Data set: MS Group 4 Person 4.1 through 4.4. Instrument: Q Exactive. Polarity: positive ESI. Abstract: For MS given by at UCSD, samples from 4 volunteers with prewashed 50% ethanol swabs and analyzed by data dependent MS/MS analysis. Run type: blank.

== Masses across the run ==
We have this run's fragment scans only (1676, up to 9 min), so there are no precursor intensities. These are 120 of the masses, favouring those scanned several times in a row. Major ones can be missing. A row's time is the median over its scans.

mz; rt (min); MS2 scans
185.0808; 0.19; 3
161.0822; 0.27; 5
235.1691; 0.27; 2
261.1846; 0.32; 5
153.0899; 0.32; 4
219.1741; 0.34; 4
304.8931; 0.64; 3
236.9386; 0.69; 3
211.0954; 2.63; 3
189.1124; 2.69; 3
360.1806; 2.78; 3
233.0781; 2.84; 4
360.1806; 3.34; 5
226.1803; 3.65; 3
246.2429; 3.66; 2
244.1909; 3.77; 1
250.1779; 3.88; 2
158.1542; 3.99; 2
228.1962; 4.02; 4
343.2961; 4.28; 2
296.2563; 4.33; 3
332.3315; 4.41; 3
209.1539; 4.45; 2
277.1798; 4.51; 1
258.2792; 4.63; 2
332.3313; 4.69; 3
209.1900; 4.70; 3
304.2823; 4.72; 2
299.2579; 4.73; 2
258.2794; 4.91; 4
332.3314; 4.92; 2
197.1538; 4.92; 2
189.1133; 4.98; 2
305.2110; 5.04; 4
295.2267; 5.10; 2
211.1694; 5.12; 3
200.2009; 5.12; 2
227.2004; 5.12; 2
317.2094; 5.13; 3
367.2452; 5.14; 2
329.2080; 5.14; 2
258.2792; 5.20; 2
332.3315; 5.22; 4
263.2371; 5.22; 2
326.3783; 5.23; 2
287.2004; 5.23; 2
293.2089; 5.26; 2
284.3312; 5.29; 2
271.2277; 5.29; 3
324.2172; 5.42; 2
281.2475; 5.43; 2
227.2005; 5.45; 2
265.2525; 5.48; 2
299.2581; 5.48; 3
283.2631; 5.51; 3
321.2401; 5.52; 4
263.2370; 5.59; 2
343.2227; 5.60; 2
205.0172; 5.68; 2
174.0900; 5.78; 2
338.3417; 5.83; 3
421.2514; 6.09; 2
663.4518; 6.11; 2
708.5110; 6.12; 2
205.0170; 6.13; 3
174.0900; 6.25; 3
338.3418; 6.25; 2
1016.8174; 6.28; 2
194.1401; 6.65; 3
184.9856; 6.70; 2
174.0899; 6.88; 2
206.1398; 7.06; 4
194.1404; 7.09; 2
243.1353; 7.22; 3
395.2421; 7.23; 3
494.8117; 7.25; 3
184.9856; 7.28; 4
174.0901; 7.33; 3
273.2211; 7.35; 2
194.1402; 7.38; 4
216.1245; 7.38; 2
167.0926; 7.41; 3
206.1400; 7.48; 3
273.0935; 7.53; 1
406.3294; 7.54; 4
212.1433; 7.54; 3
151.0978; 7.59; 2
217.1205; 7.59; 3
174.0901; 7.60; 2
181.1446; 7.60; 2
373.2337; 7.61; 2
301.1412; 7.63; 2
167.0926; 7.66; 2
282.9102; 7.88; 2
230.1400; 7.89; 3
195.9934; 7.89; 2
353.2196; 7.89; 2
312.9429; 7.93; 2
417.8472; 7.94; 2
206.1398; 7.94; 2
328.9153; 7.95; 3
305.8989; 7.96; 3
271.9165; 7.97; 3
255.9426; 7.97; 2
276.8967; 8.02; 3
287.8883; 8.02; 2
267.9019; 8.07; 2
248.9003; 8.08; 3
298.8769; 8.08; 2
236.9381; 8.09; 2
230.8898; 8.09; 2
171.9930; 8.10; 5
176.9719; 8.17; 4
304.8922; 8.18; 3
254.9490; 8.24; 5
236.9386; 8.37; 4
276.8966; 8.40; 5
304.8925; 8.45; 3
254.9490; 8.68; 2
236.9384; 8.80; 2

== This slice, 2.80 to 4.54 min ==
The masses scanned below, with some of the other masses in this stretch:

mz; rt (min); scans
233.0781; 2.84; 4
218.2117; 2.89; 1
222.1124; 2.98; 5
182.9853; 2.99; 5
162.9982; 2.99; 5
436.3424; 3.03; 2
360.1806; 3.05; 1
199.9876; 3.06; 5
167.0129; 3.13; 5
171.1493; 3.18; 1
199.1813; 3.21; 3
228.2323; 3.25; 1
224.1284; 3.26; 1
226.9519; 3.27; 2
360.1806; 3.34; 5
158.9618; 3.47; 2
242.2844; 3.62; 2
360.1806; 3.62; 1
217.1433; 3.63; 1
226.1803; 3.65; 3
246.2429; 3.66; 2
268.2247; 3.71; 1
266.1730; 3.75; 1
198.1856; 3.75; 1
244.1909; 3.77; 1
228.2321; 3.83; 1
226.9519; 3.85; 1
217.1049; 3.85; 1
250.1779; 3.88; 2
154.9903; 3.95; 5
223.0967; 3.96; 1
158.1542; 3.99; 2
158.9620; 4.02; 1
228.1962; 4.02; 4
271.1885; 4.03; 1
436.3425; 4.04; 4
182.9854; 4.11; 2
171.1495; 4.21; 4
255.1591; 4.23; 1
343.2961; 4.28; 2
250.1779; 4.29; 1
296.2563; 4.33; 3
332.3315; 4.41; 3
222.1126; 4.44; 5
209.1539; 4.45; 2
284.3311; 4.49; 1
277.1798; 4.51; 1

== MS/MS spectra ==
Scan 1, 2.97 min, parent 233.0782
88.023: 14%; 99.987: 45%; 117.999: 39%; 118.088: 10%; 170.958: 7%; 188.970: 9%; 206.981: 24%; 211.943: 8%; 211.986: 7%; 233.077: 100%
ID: Likely inorganic or metal-containing ion. This scan alone may not settle the call. (p = 0.78)

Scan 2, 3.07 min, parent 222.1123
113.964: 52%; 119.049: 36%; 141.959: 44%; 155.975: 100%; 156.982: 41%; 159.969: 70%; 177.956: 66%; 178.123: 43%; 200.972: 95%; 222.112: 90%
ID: Ion formula C12H16NO3+; adduct and structure open. This scan alone may not settle the call. Much of the strong signal is not assigned to this ion.

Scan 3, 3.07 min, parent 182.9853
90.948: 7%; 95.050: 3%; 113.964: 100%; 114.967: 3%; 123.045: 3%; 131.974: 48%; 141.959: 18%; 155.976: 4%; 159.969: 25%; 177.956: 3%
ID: Likely inorganic or metal-containing ion. (p = 0.80)

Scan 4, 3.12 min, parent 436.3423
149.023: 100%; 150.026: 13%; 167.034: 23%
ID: C26H46NO4+; most likely C26H42O4 as [M+NH4]+. No structure assigned. (p = 0.84).
Candidates for C26H42O4 [M+NH4]+, with the chance of each: 0.10 Dinonyl phthalate, CCCCCCCCCOC(=O)c1ccccc1C(=O)OCCCCCCCCC; 0.03 dinonan-2-yl benzene-1,3-dicarboxylate, CCCCCCCC(C)OC(=O)c1cccc(C(=O)OC(C)CCCCCCC)c1; 0.03 Di(2,6-dimethyl-4-heptyl) phthalate, CC(C)CC(CC(C)C)OC(=O)c1ccccc1C(=O)OC(CC(C)C)CC(C)C; 0.84 something else
Fragment ions: 149.023 = C8H5O3+; 167.034 = C8H7O4+

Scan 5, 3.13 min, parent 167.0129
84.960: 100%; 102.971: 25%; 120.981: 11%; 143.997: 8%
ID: Likely inorganic or metal-containing ion. (p = 0.80)

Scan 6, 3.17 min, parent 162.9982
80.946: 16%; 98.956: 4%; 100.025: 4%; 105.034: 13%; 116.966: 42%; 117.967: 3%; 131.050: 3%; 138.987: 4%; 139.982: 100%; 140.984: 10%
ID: Likely inorganic or metal-containing ion. (p = 0.80)

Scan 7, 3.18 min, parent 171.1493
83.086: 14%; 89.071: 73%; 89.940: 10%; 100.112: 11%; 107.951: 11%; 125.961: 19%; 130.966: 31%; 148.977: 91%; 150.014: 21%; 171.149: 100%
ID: Tentative composition C9H19N2O+.

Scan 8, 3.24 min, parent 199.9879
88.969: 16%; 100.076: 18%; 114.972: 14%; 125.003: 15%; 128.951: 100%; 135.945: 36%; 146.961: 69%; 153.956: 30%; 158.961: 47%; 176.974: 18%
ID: Likely inorganic or metal-containing ion. (p = 0.80)

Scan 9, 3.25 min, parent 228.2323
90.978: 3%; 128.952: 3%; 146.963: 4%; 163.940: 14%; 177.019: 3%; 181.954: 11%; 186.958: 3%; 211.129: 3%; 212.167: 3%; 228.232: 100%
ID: Likely inorganic or metal-containing ion. This scan alone may not settle the call. (p = 0.78)

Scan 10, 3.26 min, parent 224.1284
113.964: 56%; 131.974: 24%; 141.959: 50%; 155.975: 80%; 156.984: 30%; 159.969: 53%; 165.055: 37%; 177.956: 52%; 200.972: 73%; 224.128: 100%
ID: Tentative composition C12H18NO3+. The call may need more than this one scan. Much of the strong signal is not assigned to this ion.

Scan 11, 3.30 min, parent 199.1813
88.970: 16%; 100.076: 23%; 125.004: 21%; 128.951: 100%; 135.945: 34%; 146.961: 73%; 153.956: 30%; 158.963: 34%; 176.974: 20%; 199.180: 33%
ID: Tentative composition C11H23N2O+. The call may need more than this one scan. Much of the strong signal is not assigned to this ion.

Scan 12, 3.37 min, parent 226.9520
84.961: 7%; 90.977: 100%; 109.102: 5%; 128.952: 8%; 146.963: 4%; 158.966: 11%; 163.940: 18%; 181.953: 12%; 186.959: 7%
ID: Likely salt cluster ion. (p = 0.80)

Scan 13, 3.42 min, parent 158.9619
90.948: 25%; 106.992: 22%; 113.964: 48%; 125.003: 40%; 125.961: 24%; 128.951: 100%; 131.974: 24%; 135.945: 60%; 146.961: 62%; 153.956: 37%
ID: Likely salt cluster ion. (p = 0.80)

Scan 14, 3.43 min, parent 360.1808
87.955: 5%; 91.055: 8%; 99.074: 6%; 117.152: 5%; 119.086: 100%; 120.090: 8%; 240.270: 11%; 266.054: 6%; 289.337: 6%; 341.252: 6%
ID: Small ions: 119.086 C9H11+, 91.055 C7H7+. Tentative formulas, best first: C20H26NO5+, score 0.13.

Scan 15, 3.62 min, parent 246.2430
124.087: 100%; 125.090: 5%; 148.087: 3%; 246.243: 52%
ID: Tentative composition C14H32NO2+.

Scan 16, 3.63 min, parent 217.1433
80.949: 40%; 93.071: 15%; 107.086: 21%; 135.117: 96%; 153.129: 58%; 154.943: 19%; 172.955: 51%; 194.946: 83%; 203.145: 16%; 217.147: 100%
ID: [M+H]+ of C11H20O4, probably Undecanedioic acid, O=C(O)CCCCCCCCCC(=O)O.

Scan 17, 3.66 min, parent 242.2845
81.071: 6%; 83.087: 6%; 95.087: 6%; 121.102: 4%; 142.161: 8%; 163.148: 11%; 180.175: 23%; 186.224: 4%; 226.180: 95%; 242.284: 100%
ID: Ion formula C16H36N+; adduct and structure open. This scan alone may not settle the call. Much of the strong signal is not assigned to this ion.

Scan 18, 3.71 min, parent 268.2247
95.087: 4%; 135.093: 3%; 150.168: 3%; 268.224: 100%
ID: Ion formula C14H31NNaO2+; adduct and structure open. Another ion of the same compound would help confirm this.

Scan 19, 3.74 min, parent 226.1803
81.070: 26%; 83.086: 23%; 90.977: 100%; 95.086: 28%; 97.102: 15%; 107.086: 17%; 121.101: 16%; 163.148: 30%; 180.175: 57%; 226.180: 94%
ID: Tentative composition C13H24NO2+. (p = 0.88).
Fragment ions: 81.070 = C6H9+; 83.086 = C6H11+; 95.086 = C7H11+; 97.102 = C7H13+; 107.086 = C8H11+; 121.101 = C9H13+; 163.148 = C12H19+ (loss of CH5NO2); 180.175 = C12H22N+ (loss of CH2O2); 226.180 = C13H24NO2+ (precursor)

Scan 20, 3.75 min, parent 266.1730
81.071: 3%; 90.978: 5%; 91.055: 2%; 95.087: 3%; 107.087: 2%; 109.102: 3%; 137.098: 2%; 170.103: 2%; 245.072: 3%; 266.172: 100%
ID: Ion formula C13H25NNaO3+; adduct and structure open. Another ion of the same compound would help confirm this.

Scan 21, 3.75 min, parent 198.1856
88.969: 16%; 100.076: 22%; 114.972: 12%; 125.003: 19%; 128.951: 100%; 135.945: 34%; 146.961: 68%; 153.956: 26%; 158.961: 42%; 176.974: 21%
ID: Tentative composition C12H24NO+. This scan alone may not settle the call. Much of the strong signal is not assigned to this ion.

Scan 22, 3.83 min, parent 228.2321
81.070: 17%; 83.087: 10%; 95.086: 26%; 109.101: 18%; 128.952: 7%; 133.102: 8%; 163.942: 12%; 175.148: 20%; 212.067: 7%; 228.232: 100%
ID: Tentative composition C14H30NO+.

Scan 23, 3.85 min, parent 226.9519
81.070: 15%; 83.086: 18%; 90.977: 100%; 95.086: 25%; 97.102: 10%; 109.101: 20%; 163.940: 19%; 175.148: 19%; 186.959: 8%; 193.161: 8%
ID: Likely salt cluster ion. (p = 0.95)

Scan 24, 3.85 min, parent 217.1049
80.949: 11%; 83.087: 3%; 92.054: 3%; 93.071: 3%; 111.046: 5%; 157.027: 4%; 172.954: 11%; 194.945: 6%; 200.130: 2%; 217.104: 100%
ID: Likely inorganic or metal-containing ion. (p = 0.80)

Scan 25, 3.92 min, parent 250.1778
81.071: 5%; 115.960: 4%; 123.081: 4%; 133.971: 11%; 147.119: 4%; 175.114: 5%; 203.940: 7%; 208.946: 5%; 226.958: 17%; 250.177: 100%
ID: Likely inorganic or metal-containing ion. (p = 0.80)

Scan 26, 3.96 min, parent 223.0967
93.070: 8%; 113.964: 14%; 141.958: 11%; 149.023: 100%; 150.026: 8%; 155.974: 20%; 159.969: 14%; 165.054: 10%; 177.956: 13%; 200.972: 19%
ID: [M+H]+ of C12H14O4; best candidate, uncertain: Diethyl phthalate, CCOC(=O)c1ccccc1C(=O)OCC. (p = 0.56).
Candidates for C12H14O4 [M+H]+, with the chance of each: 0.56 Diethyl phthalate, CCOC(=O)c1ccccc1C(=O)OCC; 0.44 something else
Fragment ions: 93.070 = C7H9+; 149.023 = C8H5O3+ (loss of C4H10O); 165.054 = C9H9O3+ (loss of C3H6O)

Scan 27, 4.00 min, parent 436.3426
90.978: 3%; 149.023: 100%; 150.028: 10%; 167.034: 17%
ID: Ion formula C26H46NO4+; adduct and structure open. This scan alone may not settle the call. (p = 0.94).
Candidates for C26H42O4 [M+NH4]+, with the chance of each: 0.22 Dinonyl phthalate, CCCCCCCCCOC(=O)c1ccccc1C(=O)OCCCCCCCCC; 0.06 2-octadecoxycarbonylbenzoic acid, CCCCCCCCCCCCCCCCCCOC(=O)c1ccccc1C(=O)O; 0.04 2-(16-methylheptadecan-7-yloxycarbonyl)benzoic acid, CCCCCCC(CCCCCCCCC(C)C)OC(=O)c1ccccc1C(=O)O; 0.04 Octyl decyl phthalate, CCCCCCCCCCOC(=O)c1ccccc1C(=O)OCCCCCCCC; 0.03 2-(2-methylheptadecan-4-yloxycarbonyl)benzoic acid, CCCCCCCCCCCCCC(CC(C)C)OC(=O)c1ccccc1C(=O)O; 0.61 something else
Fragment ions: 149.023 = C8H5O3+; 167.034 = C8H7O4+

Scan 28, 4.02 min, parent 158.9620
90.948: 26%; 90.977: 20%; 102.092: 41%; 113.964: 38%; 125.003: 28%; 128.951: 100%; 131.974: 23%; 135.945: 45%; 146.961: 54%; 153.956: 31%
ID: Likely salt cluster ion. (p = 0.80)

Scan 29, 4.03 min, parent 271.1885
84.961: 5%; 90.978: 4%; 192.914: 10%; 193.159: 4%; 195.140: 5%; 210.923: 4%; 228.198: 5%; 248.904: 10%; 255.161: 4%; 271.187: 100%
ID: No annotation.

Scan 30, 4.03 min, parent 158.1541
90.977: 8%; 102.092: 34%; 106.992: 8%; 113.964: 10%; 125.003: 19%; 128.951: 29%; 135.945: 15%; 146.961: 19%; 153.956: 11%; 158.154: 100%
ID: Tentative composition C9H20NO+.

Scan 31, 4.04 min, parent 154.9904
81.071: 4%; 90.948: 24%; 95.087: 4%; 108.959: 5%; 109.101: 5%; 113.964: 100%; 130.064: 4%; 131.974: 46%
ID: Reads as iron adduct ion (FeC4H7N2O+). (p = 0.92)

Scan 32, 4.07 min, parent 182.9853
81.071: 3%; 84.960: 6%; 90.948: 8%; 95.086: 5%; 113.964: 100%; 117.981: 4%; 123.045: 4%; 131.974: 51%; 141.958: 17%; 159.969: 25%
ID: Likely inorganic or metal-containing ion. (p = 0.80)

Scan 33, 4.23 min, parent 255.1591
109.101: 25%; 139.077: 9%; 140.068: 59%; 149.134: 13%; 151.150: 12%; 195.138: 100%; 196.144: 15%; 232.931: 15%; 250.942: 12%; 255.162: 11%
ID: C14H23O4+; most likely C14H22O4 as [M+H]+. No structure assigned.

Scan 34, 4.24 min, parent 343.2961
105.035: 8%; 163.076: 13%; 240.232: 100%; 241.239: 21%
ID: Ion formula C19H39N2O3+; adduct and structure open. (p = 0.97). Likely class: Carboxylic acids and derivatives. This scan alone may not settle the call.
Fragment ions: 163.076 = C10H11O2+; 240.232 = C15H30NO+

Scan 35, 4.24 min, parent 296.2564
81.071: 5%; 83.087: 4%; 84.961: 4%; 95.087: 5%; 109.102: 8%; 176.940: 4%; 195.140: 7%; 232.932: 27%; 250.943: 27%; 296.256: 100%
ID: Ion formula C16H35NNaO2+; adduct and structure open. Another ion of the same compound would help confirm this.

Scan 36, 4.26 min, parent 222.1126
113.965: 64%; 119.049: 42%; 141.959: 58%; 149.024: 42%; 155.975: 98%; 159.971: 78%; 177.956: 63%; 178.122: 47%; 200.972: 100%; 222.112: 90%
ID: Tentative composition C12H16NO3+. The call may need more than this one scan. Much of the strong signal is not assigned to this ion.

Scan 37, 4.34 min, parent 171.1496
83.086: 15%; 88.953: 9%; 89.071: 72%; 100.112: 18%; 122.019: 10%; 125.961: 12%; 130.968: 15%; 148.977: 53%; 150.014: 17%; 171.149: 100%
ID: C9H19N2O+; most likely C9H18N2O as [M+H]+. No structure assigned.

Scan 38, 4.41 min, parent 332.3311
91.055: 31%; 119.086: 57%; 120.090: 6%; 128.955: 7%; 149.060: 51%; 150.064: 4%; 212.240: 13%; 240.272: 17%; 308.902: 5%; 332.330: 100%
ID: Tentative composition C23H42N+. The call may need more than this one scan.

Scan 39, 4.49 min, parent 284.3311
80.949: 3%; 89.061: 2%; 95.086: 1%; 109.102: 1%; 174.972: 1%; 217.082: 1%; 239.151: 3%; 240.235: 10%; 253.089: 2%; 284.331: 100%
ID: Tentative composition C19H42N+. This scan alone may not settle the call.

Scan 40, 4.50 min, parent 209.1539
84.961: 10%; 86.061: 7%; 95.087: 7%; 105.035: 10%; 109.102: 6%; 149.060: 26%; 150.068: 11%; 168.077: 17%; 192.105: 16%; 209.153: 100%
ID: Ion formula C13H21O2+; adduct and structure open. This scan alone may not settle the call.

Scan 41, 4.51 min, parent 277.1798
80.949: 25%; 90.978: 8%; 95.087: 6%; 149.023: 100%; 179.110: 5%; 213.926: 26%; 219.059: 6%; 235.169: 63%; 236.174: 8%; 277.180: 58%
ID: Tentative composition C17H25O3+. (p = 0.81).
Fragment ions: 95.087 = C7H11+; 149.023 = C8H5O3+; 235.169 = C15H23O2+ (loss of C2H2O); 277.180 = C17H25O3+ (precursor)

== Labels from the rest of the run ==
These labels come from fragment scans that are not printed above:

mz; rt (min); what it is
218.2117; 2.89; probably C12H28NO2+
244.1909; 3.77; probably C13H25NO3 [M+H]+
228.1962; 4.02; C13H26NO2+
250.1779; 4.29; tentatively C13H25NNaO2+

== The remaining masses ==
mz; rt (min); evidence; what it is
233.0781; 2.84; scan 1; probably an inorganic or metal-containing ion
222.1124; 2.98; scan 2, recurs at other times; probably C12H16NO3+ (the spectrum may be mixed) (perhaps background, or a peak's tail)
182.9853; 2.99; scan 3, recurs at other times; probably an inorganic or metal-containing ion (perhaps background, or a peak's tail)
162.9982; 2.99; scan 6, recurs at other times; probably an inorganic or metal-containing ion (perhaps background, or a peak's tail)
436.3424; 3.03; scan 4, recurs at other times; probably C26H42O4 [M+NH4]+ (perhaps background, or a peak's tail)
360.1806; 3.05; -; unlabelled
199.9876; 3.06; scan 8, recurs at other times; probably an inorganic or metal-containing ion (perhaps background, or a peak's tail)
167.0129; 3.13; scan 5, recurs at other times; probably an inorganic or metal-containing ion (perhaps background, or a peak's tail)
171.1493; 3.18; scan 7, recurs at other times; tentatively C9H19N2O+ (perhaps background, or a peak's tail)
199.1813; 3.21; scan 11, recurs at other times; tentatively C11H23N2O+ (the spectrum may be mixed) (perhaps background, or a peak's tail)
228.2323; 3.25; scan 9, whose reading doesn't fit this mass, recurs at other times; unlabelled (perhaps background, or a peak's tail)
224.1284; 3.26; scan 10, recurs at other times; tentatively C12H18NO3+ (the spectrum may be mixed) (perhaps background, or a peak's tail)
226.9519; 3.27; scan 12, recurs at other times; probably a salt cluster ion (perhaps background, or a peak's tail)
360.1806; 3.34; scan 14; unlabelled
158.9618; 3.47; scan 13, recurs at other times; probably a salt cluster ion (perhaps background, or a peak's tail)
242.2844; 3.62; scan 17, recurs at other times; probably C16H36N+ (the spectrum may be mixed) (perhaps background, or a peak's tail)
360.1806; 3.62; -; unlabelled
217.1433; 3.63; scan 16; likely Undecanedioic acid, C11H20O4 [M+H]+
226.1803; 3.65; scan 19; tentatively C13H24NO2+
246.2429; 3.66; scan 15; tentatively C14H32NO2+
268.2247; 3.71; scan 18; probably C14H31NNaO2+
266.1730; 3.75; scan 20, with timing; probably [M+Na]+ of the molecule that gives 244.1909 (C13H25NO3)
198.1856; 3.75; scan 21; tentatively C12H24NO+ (the spectrum may be mixed)
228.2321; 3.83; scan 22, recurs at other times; tentatively C14H30NO+ (perhaps background, or a peak's tail)
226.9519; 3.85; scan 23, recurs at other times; probably a salt cluster ion (perhaps background, or a peak's tail)
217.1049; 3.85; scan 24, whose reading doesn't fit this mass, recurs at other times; unlabelled (perhaps background, or a peak's tail)
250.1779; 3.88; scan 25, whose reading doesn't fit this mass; unlabelled
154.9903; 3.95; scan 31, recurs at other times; probably an iron adduct ion (perhaps background, or a peak's tail)
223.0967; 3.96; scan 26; tentatively Diethyl phthalate, C12H14O4 [M+H]+, usually a lab contaminant
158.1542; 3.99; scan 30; tentatively C9H20NO+
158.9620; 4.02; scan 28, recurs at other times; probably a salt cluster ion (perhaps background, or a peak's tail)
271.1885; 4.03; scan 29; unlabelled
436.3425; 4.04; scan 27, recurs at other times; probably C26H46NO4+ (perhaps background, or a peak's tail)
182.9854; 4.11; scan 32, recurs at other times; probably an inorganic or metal-containing ion (perhaps background, or a peak's tail)
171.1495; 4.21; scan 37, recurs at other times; probably C9H18N2O [M+H]+ (perhaps background, or a peak's tail)
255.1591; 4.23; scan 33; probably C14H22O4 [M+H]+
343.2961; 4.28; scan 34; probably C19H39N2O3+
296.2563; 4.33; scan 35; probably C16H35NNaO2+
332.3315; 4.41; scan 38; tentatively C23H42N+
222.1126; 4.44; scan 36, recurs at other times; tentatively C12H16NO3+ (the spectrum may be mixed) (perhaps background, or a peak's tail)
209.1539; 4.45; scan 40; probably C13H21O2+
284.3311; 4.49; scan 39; tentatively C19H42N+
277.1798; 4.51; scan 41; tentatively C17H25O3+

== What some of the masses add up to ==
- At 3.77 min, 2 masses probably come from one molecule, C13H25NO3: 244.1909 [M+H]+ and 266.1730 [M+Na]+.